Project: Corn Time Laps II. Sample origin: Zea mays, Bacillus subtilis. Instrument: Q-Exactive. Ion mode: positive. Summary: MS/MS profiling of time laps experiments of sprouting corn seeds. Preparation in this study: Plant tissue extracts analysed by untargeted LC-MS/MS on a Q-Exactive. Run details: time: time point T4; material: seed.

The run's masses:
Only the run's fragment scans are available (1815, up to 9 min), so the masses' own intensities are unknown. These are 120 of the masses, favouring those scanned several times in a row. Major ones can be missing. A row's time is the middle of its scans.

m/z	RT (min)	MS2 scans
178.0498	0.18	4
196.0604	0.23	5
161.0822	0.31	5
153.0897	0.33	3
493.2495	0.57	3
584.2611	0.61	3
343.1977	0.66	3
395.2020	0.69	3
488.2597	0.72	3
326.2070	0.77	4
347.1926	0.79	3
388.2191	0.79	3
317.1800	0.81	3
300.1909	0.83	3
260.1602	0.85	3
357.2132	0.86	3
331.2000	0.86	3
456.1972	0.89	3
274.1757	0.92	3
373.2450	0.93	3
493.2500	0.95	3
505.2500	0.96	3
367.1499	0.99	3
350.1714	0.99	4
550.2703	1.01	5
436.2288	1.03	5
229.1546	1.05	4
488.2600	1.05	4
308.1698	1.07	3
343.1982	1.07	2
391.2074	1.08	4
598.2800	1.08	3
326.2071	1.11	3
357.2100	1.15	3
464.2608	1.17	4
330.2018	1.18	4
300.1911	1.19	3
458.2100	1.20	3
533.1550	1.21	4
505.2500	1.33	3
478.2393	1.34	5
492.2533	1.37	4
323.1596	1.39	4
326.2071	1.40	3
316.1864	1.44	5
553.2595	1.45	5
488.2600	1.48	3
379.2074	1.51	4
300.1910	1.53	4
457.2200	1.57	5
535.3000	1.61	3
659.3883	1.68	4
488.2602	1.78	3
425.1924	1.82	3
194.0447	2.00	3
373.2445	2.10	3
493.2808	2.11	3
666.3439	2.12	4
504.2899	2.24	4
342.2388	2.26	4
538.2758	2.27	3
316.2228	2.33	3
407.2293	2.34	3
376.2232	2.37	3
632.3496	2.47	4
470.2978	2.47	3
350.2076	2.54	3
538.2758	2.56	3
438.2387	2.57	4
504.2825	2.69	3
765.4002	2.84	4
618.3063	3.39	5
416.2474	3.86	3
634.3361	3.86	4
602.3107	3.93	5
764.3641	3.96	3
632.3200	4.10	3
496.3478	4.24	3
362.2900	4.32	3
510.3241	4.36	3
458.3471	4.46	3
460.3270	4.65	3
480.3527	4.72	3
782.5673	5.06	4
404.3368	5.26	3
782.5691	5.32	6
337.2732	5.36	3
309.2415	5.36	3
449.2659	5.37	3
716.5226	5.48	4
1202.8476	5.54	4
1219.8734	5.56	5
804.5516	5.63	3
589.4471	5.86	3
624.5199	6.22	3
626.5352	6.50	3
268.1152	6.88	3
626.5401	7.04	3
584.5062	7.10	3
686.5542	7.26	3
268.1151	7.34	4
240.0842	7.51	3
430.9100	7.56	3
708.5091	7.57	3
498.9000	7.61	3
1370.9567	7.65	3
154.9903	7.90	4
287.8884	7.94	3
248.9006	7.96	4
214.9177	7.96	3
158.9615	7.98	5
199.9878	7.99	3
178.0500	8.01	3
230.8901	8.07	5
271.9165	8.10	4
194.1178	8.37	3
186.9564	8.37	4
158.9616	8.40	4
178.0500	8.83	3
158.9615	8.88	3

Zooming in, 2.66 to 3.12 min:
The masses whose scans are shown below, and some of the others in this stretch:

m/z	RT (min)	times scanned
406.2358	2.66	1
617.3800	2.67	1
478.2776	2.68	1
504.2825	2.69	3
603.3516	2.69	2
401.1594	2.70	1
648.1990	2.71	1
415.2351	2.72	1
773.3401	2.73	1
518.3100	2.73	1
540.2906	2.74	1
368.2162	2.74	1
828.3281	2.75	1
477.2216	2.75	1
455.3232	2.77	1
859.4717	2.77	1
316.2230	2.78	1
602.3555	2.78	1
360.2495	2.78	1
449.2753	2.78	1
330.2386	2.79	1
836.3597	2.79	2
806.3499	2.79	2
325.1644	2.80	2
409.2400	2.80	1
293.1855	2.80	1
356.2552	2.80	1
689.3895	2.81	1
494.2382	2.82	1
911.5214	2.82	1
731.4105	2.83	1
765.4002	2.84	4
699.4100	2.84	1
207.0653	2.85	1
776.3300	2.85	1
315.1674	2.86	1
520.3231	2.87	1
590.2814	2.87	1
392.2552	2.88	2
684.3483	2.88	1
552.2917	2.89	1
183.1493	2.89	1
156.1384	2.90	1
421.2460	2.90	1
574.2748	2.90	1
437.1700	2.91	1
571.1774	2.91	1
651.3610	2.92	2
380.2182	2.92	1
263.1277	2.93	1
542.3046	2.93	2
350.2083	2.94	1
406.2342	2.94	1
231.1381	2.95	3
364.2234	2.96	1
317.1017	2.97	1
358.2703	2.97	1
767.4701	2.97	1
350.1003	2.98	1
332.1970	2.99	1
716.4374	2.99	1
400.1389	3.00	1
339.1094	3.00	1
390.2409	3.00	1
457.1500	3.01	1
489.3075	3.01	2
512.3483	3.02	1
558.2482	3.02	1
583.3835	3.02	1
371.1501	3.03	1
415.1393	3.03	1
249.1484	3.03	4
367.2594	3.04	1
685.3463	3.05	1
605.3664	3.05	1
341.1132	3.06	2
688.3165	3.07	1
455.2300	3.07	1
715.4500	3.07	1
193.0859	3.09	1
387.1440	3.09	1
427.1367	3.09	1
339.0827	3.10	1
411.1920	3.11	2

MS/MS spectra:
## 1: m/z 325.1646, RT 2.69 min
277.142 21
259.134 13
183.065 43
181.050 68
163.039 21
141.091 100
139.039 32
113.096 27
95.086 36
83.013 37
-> Level 4: C17H24O6 | [M+H]+.
Fragment ions: 277.142 C16H21O4+ (loss of CH4O2); 259.134 C16H19O3+; 183.065 C9H11O4+; 181.050 C9H9O4+; 163.039 C9H7O3+; 141.091 C8H13O2+; 139.039 C7H7O3+; 113.096 C7H13O+; 95.086 C7H11+; 83.013 C4H3O2+

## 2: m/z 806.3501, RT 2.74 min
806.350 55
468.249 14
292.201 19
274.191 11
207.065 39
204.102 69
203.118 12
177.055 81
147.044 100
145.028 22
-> C42H52N3O13+; most likely C42H51N3O13 as [M+H]+. No structure assigned. Confidence 0.91.
Fragment ions: 806.350 precursor; 468.249 C26H34N3O5+; 292.201 C16H26N3O2+; 274.191 C16H24N3O+; 207.065 C11H11O4+; 204.102 C12H14NO2+; 203.118 C12H15N2O+; 177.055 C10H9O3+; 147.044 C9H7O2+; 145.028 C9H5O2+

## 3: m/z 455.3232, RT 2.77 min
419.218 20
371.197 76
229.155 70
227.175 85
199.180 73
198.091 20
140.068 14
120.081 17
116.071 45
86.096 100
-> C23H43N4O5+; most likely C23H42N4O5 as [M+H]+. No structure assigned. Confidence 0.90.
Fragment ions: 229.155 C11H21N2O3+; 227.175 C12H23N2O2+; 199.180 C11H23N2O+; 198.091 C13H12NO+; 120.081 C8H10N+; 116.071 C5H10NO2+; 86.096 C5H12N+

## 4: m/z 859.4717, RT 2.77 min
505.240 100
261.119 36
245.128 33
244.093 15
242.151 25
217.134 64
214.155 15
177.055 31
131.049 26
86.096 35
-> C40H63N10O11+; most likely C40H62N10O11 as [M+H]+. No structure assigned. Confidence 0.80.
Fragment ions: 261.119 C9H17N4O5+; 245.128 C14H17N2O2+; 244.093 C9H14N3O5+; 217.134 C13H17N2O+; 214.155 C10H20N3O2+; 177.055 C10H9O3+; 131.049 C9H7O+; 86.096 C5H12N+

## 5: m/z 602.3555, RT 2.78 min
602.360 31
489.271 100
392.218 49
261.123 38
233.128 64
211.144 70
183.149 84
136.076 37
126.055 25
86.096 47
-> C31H48N5O7+; most likely C31H47N5O7 as [M+H]+. No structure assigned. Confidence 1.00. Class: Polypeptides.
Fragment ions: 602.360 precursor; 489.271 C25H37N4O6+; 392.218 C20H30N3O5+; 261.123 C14H17N2O3+; 233.128 C13H17N2O2+; 211.144 C11H19N2O2+; 183.149 C10H19N2O+; 136.076 C8H10NO+; 126.055 C6H8NO2+; 86.096 C5H12N+

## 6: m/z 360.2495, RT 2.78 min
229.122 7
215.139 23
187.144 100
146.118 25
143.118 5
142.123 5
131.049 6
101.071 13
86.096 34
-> C17H34N3O5+; most likely C17H33N3O5 as [M+H]+. No structure assigned. Confidence 0.98. Class: Polypeptides.
Fragment ions: 215.139 C10H19N2O3+; 187.144 C9H19N2O2+; 146.118 C7H16NO2+; 143.118 C7H15N2O+; 142.123 C8H16NO+; 131.049 C9H7O+; 101.071 C4H9N2O+; 86.096 C5H12N+

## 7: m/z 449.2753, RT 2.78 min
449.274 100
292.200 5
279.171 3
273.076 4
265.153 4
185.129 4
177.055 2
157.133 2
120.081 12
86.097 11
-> Best ion formula, uncertain: C23H37N4O5+. Confidence 0.80.
Fragment ions: 449.274 precursor; 279.171 C15H23N2O3+; 265.153 C14H21N2O3+; 185.129 C9H17N2O2+; 177.055 C10H9O3+; 157.133 C8H17N2O+; 120.081 C8H10N+; 86.097 C5H12N+

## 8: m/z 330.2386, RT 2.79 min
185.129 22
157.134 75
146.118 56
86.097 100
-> C16H32N3O4+; most likely C16H31N3O4 as [M+H]+. No structure assigned. Confidence 0.99. Class: Polypeptides.
Fragment ions: 185.129 C9H17N2O2+; 157.134 C8H17N2O+; 146.118 C7H16NO2+; 86.097 C5H12N+

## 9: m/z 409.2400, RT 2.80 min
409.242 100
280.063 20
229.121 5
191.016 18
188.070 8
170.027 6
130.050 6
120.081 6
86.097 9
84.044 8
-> By mass alone: 130.050 C5H8NO3+, 120.081 C8H10N+, 86.097 C5H12N+, 84.044 C4H6NO+. Possible markers: 120.081 (phenylalanine immonium), 86.097 (leucine or isoleucine immonium), 84.044 (glutamate or glutamine fragment).

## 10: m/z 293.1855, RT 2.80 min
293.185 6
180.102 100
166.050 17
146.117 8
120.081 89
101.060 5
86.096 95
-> [M+H]+ of C16H24N2O3; probably COC(=O)C(Cc1ccccc1)NC(=O)C(N)CC(C)C or a near isomer. Confidence 0.70. Class: Carboxylic acids and derivatives.
Fragment ions: 293.185 precursor; 180.102 C10H14NO2+; 166.050 C8H8NO3+; 146.117 C7H16NO2+; 120.081 C8H10N+; 101.060 C5H9O2+; 86.096 C5H12N+

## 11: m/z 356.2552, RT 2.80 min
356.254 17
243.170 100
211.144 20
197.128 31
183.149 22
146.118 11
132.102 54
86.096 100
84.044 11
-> C18H34N3O4+; most likely C18H33N3O4 as [M+H]+. No structure assigned. Confidence 0.99.
Fragment ions: 356.254 precursor; 243.170 C12H23N2O3+; 211.144 C11H19N2O2+; 197.128 C10H17N2O2+; 183.149 C10H19N2O+; 146.118 C7H16NO2+; 132.102 C6H14NO2+; 86.096 C5H12N+; 84.044 C4H6NO+

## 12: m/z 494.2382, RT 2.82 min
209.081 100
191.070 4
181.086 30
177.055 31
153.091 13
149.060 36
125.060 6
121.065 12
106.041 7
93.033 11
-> C25H36NO9+; most likely C25H32O9 as [M+NH4]+. No structure assigned. Confidence 0.99.
Fragment ions: 209.081 C11H13O4+; 191.070 C11H11O3+; 181.086 C10H13O3+; 177.055 C10H9O3+; 153.091 C9H13O2+; 149.060 C9H9O2+; 125.060 C7H9O2+; 121.065 C8H9O+; 93.033 C6H5O+
Candidates for C25H32O9 [M+NH4]+, with the chance of each: COc1cc(C(OC(C)=O)C(C)Oc2c(OC)cc(C=CCO)cc2OC)cc(OC)c1OC 0.12; none of these 0.88

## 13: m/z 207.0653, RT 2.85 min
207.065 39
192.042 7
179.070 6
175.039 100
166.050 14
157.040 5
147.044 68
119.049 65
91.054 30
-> Ion formula C11H11O4+; adduct and structure open. Confidence 1.00. Class: Cinnamic acids and derivatives.
Fragment ions: 207.065 precursor; 179.070 C10H11O3+ (loss of CO); 175.039 C10H7O3+ (loss of CH4O); 147.044 C9H7O2+ (loss of C2H4O2); 119.049 C8H7O+ (loss of C3H4O3); 91.054 C7H7+

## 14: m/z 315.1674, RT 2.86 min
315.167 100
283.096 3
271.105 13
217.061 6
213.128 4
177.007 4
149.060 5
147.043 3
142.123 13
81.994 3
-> Appears at about the same time as scan 10, and together they fit one molecule, C16H24N2O3, as [M+H]+ there and [M+Na]+ here. So this ion is probably C16H24N2NaO3+.
Fragment ions: 315.167 precursor; 271.105 C13H16N2NaO3+ (loss of C3H8); 213.128 C15H17O+; 149.060 C9H9O2+; 147.043 C9H7O2+; 142.123 C8H16NO+
Candidates for C16H24N2O3 [M+Na]+, with the chance of each: Carteolol, CC(C)(C)NCC(O)COc1cccc2c1CCC(=O)N2 0.18; none of these 0.82

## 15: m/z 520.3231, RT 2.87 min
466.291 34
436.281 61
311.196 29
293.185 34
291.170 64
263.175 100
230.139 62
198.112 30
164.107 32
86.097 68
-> Ion formula C24H46N3O9+; adduct and structure open. This ion alone may not settle the call. Confidence 0.92.
Fragment ions: 466.291 C24H40N3O6+ (loss of 3 H2O); 436.281 C23H38N3O5+; 311.196 C16H27N2O4+; 263.175 C15H23N2O2+; 230.139 C11H20NO4+; 198.112 C10H16NO3+; 164.107 C10H14NO+; 86.097 C5H12N+

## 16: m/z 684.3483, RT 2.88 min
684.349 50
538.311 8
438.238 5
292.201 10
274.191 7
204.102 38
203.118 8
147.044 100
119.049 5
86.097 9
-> By mass alone: 86.097 C5H12N+. Tentative formulas, best first: C36H50N3O10+ 0.10.

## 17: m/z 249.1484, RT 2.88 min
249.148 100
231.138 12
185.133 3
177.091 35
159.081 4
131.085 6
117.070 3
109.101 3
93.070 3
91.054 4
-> Ion formula C15H21O3+; adduct and structure open. Confidence 1.00.
Fragment ions: 249.148 precursor; 231.138 C15H19O2+ (loss of H2O); 185.133 C14H17+ (loss of CH2O2 + H2O); 177.091 C11H13O2+ (loss of C4H8O); 159.081 C11H11O+ (loss of C4H10O2); 131.085 C10H11+; 117.070 C9H9+; 109.101 C8H13+; 93.070 C7H9+; 91.054 C7H7+

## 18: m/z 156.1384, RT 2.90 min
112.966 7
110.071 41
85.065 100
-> Ion formula C9H18NO+; adduct and structure open. Confidence 0.99.
Fragment ions: 85.065 C5H9O+ (loss of C4H9N)

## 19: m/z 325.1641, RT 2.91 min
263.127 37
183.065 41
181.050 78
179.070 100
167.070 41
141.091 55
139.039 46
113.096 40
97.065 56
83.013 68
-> Best ion formula, uncertain: C17H25O6+. Confidence 0.81.
Fragment ions: 263.127 C15H19O4+ (loss of C2H6O2); 183.065 C9H11O4+; 181.050 C9H9O4+; 179.070 C10H11O3+; 167.070 C9H11O3+; 141.091 C8H13O2+; 139.039 C7H7O3+; 113.096 C7H13O+; 97.065 C6H9O+; 83.013 C4H3O2+

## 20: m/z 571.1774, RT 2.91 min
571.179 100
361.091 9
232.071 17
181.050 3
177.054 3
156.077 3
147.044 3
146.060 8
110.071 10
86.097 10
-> By mass alone: 110.071 C5H8N3+, 86.097 C5H12N+. Possible markers: 110.071 (histidine immonium), 86.097 (leucine or isoleucine immonium).

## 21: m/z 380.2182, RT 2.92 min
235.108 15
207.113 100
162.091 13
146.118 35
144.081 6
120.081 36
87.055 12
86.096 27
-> C19H30N3O5+; most likely C19H29N3O5 as [M+H]+. No structure assigned. Confidence 0.99.
Fragment ions: 235.108 C12H15N2O3+; 207.113 C11H15N2O2+; 162.091 C10H12NO+; 146.118 C7H16NO2+; 144.081 C10H10N+; 120.081 C8H10N+; 87.055 C3H7N2O+; 86.096 C5H12N+
Candidates for C19H29N3O5 [M+H]+, with the chance of each: COC(=O)C(CC(C)C)NC(=O)C(Cc1ccccc1)NC(=O)C(N)CO (in silico) 0.14; CCC(C)C(NC(=O)C(Cc1ccccc1)NC(=O)C(N)CO)C(=O)OC (in silico) 0.09; none of these 0.77

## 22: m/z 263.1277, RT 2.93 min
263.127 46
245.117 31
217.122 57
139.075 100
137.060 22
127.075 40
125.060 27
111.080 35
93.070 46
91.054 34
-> Ion formula C15H19O4+; adduct and structure open. Confidence 1.00.
Fragment ions: 263.127 precursor; 245.117 C15H17O3+ (loss of H2O); 217.122 C14H17O2+ (loss of CH2O2); 139.075 C8H11O2+; 137.060 C8H9O2+; 127.075 C7H11O2+; 125.060 C7H9O2+; 111.080 C7H11O+; 93.070 C7H9+; 91.054 C7H7+

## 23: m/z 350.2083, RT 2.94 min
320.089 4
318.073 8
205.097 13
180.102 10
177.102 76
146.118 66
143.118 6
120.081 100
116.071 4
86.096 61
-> C18H28N3O4+; most likely C18H27N3O4 as [M+H]+. No structure assigned. Confidence 0.96.
Fragment ions: 205.097 C11H13N2O2+; 180.102 C10H14NO2+; 177.102 C10H13N2O+; 146.118 C7H16NO2+; 143.118 C7H15N2O+; 120.081 C8H10N+; 116.071 C5H10NO2+; 86.096 C5H12N+

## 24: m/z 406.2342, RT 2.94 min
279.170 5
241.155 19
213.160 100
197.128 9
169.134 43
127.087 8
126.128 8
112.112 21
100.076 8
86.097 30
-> C21H32N3O5+; most likely C21H31N3O5 as [M+H]+. No structure assigned. Confidence 0.96.
Fragment ions: 279.170 C15H23N2O3+; 241.155 C12H21N2O3+; 213.160 C11H21N2O2+; 197.128 C10H17N2O2+; 169.134 C9H17N2O+; 127.087 C6H11N2O+; 126.128 C8H16N+; 112.112 C7H14N+; 100.076 C5H10NO+; 86.097 C5H12N+

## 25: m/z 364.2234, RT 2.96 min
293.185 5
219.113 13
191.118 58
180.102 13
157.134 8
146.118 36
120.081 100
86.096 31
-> C19H30N3O4+; most likely C19H29N3O4 as [M+H]+. No structure assigned. Confidence 0.99. Class: Polypeptides.
Fragment ions: 293.185 C16H25N2O3+ (loss of C3H5NO); 219.113 C12H15N2O2+; 191.118 C11H15N2O+; 180.102 C10H14NO2+; 157.134 C8H17N2O+; 146.118 C7H16NO2+; 120.081 C8H10N+; 86.096 C5H12N+
Candidates for C19H29N3O4 [M+H]+, with the chance of each: COC(=O)C(CC(C)C)NC(=O)C(Cc1ccccc1)NC(=O)C(C)N (in silico) 0.14; none of these 0.86

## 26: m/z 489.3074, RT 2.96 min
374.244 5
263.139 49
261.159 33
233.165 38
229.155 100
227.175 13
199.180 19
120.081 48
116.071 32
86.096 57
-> C26H41N4O5+; most likely C26H40N4O5 as [M+H]+. No structure assigned. Confidence 0.95. Class: Polypeptides.
Fragment ions: 374.244 C21H32N3O3+; 263.139 C14H19N2O3+; 261.159 C15H21N2O2+; 233.165 C14H21N2O+; 229.155 C11H21N2O3+; 227.175 C12H23N2O2+; 199.180 C11H23N2O+; 120.081 C8H10N+; 116.071 C5H10NO2+; 86.096 C5H12N+
Candidates for C26H40N4O5 [M+H]+, with the chance of each: CCC(C)C(N)C(=O)NC(Cc1ccccc1)C(=O)NC(C(=O)N1CCCC1C(=O)O)C(C)CC (in silico) 0.09; CCC(C)C(N)C(=O)NC(Cc1ccccc1)C(=O)NC(CC(C)C)C(=O)N1CCCC1C(=O)O (in silico) 0.03; CCC(C)C(NC(=O)C(Cc1ccccc1)NC(=O)C(N)CC(C)C)C(=O)N1CCCC1C(=O)O (in silico) 0.03; none of these 0.85

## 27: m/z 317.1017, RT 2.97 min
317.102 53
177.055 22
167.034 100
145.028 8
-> C17H17O6+; most likely C17H16O6 as [M+H]+. No structure assigned. Confidence 1.00.
Fragment ions: 317.102 precursor; 177.055 C10H9O3+; 167.034 C8H7O4+; 145.028 C9H5O2+
Candidates for C17H16O6 [M+H]+, with the chance of each: COc1cc(O)c(C(=O)C=Cc2ccc(O)c(OC)c2)c(O)c1 0.10; Eriodictyol 7,3'-dimethyl ether, COc1cc(O)c2c(c1)OC(c1ccc(O)c(OC)c1)CC2=O 0.08; none of these 0.82

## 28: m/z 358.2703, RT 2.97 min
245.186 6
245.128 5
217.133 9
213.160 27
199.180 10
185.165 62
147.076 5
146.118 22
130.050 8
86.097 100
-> C18H36N3O4+; most likely C18H35N3O4 as [M+H]+. No structure assigned. Confidence 0.96. Class: Polypeptides.
Fragment ions: 245.186 C12H25N2O3+; 213.160 C11H21N2O2+; 199.180 C11H23N2O+; 185.165 C10H21N2O+; 147.076 C5H11N2O3+; 146.118 C7H16NO2+; 130.050 C5H8NO3+; 86.097 C5H12N+

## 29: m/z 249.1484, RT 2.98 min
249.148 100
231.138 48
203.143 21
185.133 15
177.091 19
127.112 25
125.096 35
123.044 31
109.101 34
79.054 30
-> Ion formula C15H21O3+; adduct and structure open. Confidence 1.00.
Fragment ions: 249.148 precursor; 231.138 C15H19O2+ (loss of H2O); 203.143 C14H19O+ (loss of CH2O2); 185.133 C14H17+ (loss of CH2O2 + H2O); 177.091 C11H13O2+ (loss of C4H8O); 127.112 C8H15O+; 125.096 C8H13O+; 123.044 C7H7O2+; 109.101 C8H13+; 79.054 C6H7+

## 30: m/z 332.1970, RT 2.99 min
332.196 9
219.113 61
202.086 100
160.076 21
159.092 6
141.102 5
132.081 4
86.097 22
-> Tentatively COC(=O)C(Cc1c[nH]c2ccccc12)NC(=O)C(N)CC(C)C or a related isomer (C18H25N3O3, [M+H]+). Confidence 0.61. Class: Carboxylic acids and derivatives.
Fragment ions: 332.196 precursor; 219.113 C12H15N2O2+; 202.086 C12H12NO2+; 160.076 C10H10NO+; 159.092 C10H11N2+; 141.102 C7H13N2O+; 132.081 C9H10N+; 86.097 C5H12N+

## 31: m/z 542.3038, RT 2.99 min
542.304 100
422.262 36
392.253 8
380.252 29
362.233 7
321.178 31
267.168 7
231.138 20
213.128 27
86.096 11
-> Ion formula C24H45N3NaO9+; adduct and structure open. Confidence 0.95.
Fragment ions: 542.304 precursor; 422.262 C20H37N3NaO5+; 380.252 C18H35N3NaO4+; 362.233 C21H32NO4+; 321.178 C15H26N2NaO4+; 267.168 C12H24N2NaO3+; 231.138 C15H19O2+; 213.128 C15H17O+; 86.096 C5H12N+

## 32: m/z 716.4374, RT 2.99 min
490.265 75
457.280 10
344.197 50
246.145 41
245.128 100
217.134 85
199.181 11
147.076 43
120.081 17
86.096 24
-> C36H58N7O8+; most likely C36H57N7O8 as [M+H]+. No structure assigned. Confidence 0.88. Class: Polypeptides.
Fragment ions: 490.265 C24H36N5O6+; 344.197 C19H26N3O3+; 245.128 C14H17N2O2+; 217.134 C13H17N2O+; 199.181 C11H23N2O+; 147.076 C5H11N2O3+; 120.081 C8H10N+; 86.096 C5H12N+

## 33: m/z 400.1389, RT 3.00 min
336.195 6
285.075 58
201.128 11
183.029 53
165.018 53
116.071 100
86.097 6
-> C21H22NO7+; most likely C21H21NO7 as [M+H]+. No structure assigned. Confidence 0.89. Class: Flavonoids.
Fragment ions: 285.075 C16H13O5+; 201.128 C14H17O+; 183.029 C8H7O5+; 165.018 C8H5O4+; 116.071 C5H10NO2+; 86.097 C5H12N+
Candidates for C21H21NO7 [M+H]+, with the chance of each: O=C1CC(c2ccc(O)cc2)Oc2cc(O)c(CN3CCCC3C(=O)O)c(O)c21 (in silico) 0.15; none of these 0.85

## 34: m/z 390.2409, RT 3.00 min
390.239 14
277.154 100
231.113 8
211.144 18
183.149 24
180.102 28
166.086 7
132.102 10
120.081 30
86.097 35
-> C21H32N3O4+; most likely C21H31N3O4 as [M+H]+. No structure assigned. Confidence 1.00.
Fragment ions: 390.239 precursor; 277.154 C15H21N2O3+; 231.113 C13H15N2O2+; 211.144 C11H19N2O2+; 183.149 C10H19N2O+; 180.102 C10H14NO2+; 166.086 C9H12NO2+; 132.102 C6H14NO2+; 120.081 C8H10N+; 86.097 C5H12N+
Candidates for C21H31N3O4 [M+H]+, with the chance of each: COC(=O)C(Cc1ccccc1)NC(=O)C1CCCN1C(=O)C(N)CC(C)C (in silico) 0.18; CCC(C)C(N)C(=O)N1CCCC1C(=O)NC(Cc1ccccc1)C(=O)OC (in silico) 0.03; none of these 0.79

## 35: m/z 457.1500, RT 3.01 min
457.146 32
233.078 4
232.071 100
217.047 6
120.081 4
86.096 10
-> By mass alone: 86.096 C5H12N+.

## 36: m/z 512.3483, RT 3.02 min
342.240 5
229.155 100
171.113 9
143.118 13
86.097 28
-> Tentative formulas, best first: C30H46N3O4+ 0.62. If right, neutral C30H45N3O4, [M+H]+. Assuming C30H46N3O4+: peaks explained: 342.240 C17H32N3O4+, 229.155 C11H21N2O3+, 171.113 C8H15N2O2+, 143.118 C7H15N2O+, 86.097 C5H12N+.

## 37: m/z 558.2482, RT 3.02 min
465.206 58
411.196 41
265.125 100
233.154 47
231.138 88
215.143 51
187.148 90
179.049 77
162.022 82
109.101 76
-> C25H40N3O9S+; most likely C25H39N3O9S as [M+H]+. No structure assigned. Confidence 0.94. Class: Carboxylic acids and derivatives.
Fragment ions: 465.206 C23H33N2O6S+ (loss of C2H7NO3); 411.196 C20H31N2O5S+; 265.125 C15H21O2S+; 233.154 C15H21O2+; 231.138 C15H19O2+; 215.143 C15H19O+; 187.148 C14H19+; 162.022 C5H8NO3S+; 109.101 C8H13+

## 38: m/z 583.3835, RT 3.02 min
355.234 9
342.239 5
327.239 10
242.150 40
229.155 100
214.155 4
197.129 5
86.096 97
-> C28H51N6O7+; most likely C28H50N6O7 as [M+H]+. No structure assigned. Confidence 0.99. Class: Polypeptides.
Fragment ions: 355.234 C17H31N4O4+; 342.239 C17H32N3O4+; 327.239 C16H31N4O3+; 242.150 C11H20N3O3+; 229.155 C11H21N2O3+; 214.155 C10H20N3O2+; 197.129 C10H17N2O2+; 86.096 C5H12N+

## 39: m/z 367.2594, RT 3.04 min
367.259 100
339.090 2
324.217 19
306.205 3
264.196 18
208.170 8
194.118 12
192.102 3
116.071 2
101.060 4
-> Tentative formulas, best first: C20H35N2O4+ 0.66. If right, neutral C20H34N2O4, [M+H]+. Assuming C20H35N2O4+: fragment formulas: 324.217 C18H30NO4+, 306.205 C18H28NO3+, 264.196 C16H26NO2+, 208.170 C13H22NO+, 194.118 C11H16NO2+, 192.102 C11H14NO2+, 116.071 C5H10NO2+, 101.060 C5H9O2+.

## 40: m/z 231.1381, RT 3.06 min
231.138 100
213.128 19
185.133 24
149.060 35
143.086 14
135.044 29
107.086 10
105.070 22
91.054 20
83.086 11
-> Ion formula C15H19O2+; adduct and structure open. Confidence 1.00.
Fragment ions: 231.138 precursor; 213.128 C15H17O+ (loss of H2O); 185.133 C14H17+ (loss of CH2O2); 149.060 C9H9O2+ (loss of C6H10); 143.086 C11H11+ (loss of C4H8O2); 135.044 C8H7O2+ (loss of C7H12); 107.086 C8H11+; 105.070 C8H9+; 91.054 C7H7+; 83.086 C6H11+

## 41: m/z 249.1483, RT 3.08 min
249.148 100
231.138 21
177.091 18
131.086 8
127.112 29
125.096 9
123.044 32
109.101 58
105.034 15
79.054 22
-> Ion formula C15H21O3+; adduct and structure open. Confidence 1.00.
Fragment ions: 249.148 precursor; 231.138 C15H19O2+ (loss of H2O); 177.091 C11H13O2+ (loss of C4H8O); 131.086 C10H11+; 127.112 C8H15O+; 125.096 C8H13O+; 123.044 C7H7O2+; 109.101 C8H13+; 105.034 C7H5O+; 79.054 C6H7+

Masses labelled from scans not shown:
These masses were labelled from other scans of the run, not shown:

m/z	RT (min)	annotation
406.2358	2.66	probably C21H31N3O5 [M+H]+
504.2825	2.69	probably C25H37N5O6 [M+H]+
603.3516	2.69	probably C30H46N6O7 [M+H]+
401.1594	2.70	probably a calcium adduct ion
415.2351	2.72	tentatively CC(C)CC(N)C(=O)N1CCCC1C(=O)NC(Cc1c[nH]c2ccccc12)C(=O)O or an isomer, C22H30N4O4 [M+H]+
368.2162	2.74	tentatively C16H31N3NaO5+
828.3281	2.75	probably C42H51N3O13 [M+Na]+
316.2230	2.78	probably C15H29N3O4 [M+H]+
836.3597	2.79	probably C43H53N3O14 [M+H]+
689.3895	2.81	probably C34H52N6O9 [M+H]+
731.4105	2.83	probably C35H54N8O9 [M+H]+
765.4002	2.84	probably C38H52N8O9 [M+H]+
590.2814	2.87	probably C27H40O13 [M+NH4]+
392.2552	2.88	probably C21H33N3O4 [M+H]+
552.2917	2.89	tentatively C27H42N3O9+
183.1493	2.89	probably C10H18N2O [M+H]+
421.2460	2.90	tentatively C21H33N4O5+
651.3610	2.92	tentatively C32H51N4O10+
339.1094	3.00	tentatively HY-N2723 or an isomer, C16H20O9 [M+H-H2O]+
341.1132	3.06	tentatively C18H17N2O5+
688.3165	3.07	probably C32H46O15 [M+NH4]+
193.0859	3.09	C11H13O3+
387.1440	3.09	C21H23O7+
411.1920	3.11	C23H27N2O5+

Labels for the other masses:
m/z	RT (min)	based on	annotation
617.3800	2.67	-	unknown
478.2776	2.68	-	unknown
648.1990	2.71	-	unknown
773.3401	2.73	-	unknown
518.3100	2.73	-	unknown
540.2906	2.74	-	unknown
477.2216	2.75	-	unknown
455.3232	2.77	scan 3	probably C23H42N4O5 [M+H]+
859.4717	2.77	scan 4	probably C40H62N10O11 [M+H]+
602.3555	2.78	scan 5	probably C31H47N5O7 [M+H]+
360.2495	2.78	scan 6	probably C17H33N3O5 [M+H]+
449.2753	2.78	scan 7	tentatively C23H37N4O5+
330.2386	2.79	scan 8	probably C16H31N3O4 [M+H]+
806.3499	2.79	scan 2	probably C42H51N3O13 [M+H]+
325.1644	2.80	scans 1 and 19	probably C17H24O6 [M+H]+
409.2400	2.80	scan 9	unknown
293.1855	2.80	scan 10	likely COC(=O)C(Cc1ccccc1)NC(=O)C(N)CC(C)C or an isomer, C16H24N2O3 [M+H]+
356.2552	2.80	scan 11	probably C18H33N3O4 [M+H]+
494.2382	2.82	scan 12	probably C25H32O9 [M+NH4]+
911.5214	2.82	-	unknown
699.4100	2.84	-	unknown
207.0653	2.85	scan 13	C11H11O4+
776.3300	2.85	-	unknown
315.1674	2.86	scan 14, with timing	probably [M+Na]+ of the molecule that gives 293.1855 (likely COC(=O)C(Cc1ccccc1)NC(=O)C(N)CC(C)C or an isomer)
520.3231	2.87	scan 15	probably C24H46N3O9+
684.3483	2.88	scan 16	unknown
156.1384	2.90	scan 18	C9H18NO+
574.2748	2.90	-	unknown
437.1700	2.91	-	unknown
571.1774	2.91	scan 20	unknown
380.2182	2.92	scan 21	probably C19H29N3O5 [M+H]+
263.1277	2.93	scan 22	C15H19O4+
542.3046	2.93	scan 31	C24H45N3NaO9+
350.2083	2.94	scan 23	probably C18H27N3O4 [M+H]+
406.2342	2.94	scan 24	probably C21H31N3O5 [M+H]+
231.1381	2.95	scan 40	C15H19O2+
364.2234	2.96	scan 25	probably C19H29N3O4 [M+H]+
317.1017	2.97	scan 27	probably C17H16O6 [M+H]+
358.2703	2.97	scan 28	probably C18H35N3O4 [M+H]+
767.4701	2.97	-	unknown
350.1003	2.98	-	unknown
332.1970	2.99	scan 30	tentatively COC(=O)C(Cc1c[nH]c2ccccc12)NC(=O)C(N)CC(C)C or an isomer, C18H25N3O3 [M+H]+
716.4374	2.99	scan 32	probably C36H57N7O8 [M+H]+
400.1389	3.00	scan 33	probably C21H21NO7 [M+H]+
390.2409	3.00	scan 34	probably C21H31N3O4 [M+H]+
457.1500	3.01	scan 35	unknown
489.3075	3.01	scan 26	probably C26H40N4O5 [M+H]+
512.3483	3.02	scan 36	unknown
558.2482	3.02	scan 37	probably C25H39N3O9S [M+H]+
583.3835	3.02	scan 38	probably C28H50N6O7 [M+H]+
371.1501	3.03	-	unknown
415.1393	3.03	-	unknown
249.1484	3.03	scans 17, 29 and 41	C15H21O3+
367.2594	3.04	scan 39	unknown
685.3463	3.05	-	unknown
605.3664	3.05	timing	probably [M+Na]+ of the molecule that gives 583.3835 (C28H50N6O7)
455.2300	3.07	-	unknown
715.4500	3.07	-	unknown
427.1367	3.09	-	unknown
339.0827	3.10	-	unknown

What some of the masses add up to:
- At 2.80 min, 2 masses probably come from one molecule, likely COC(=O)C(Cc1ccccc1)NC(=O)C(N)CC(C)C or an isomer (C16H24N2O3): 293.1855 [M+H]+ and 315.1674 [M+Na]+.
- At 3.02 min, 2 masses probably come from one molecule, C28H50N6O7: 583.3835 [M+H]+ and 605.3664 [M+Na]+.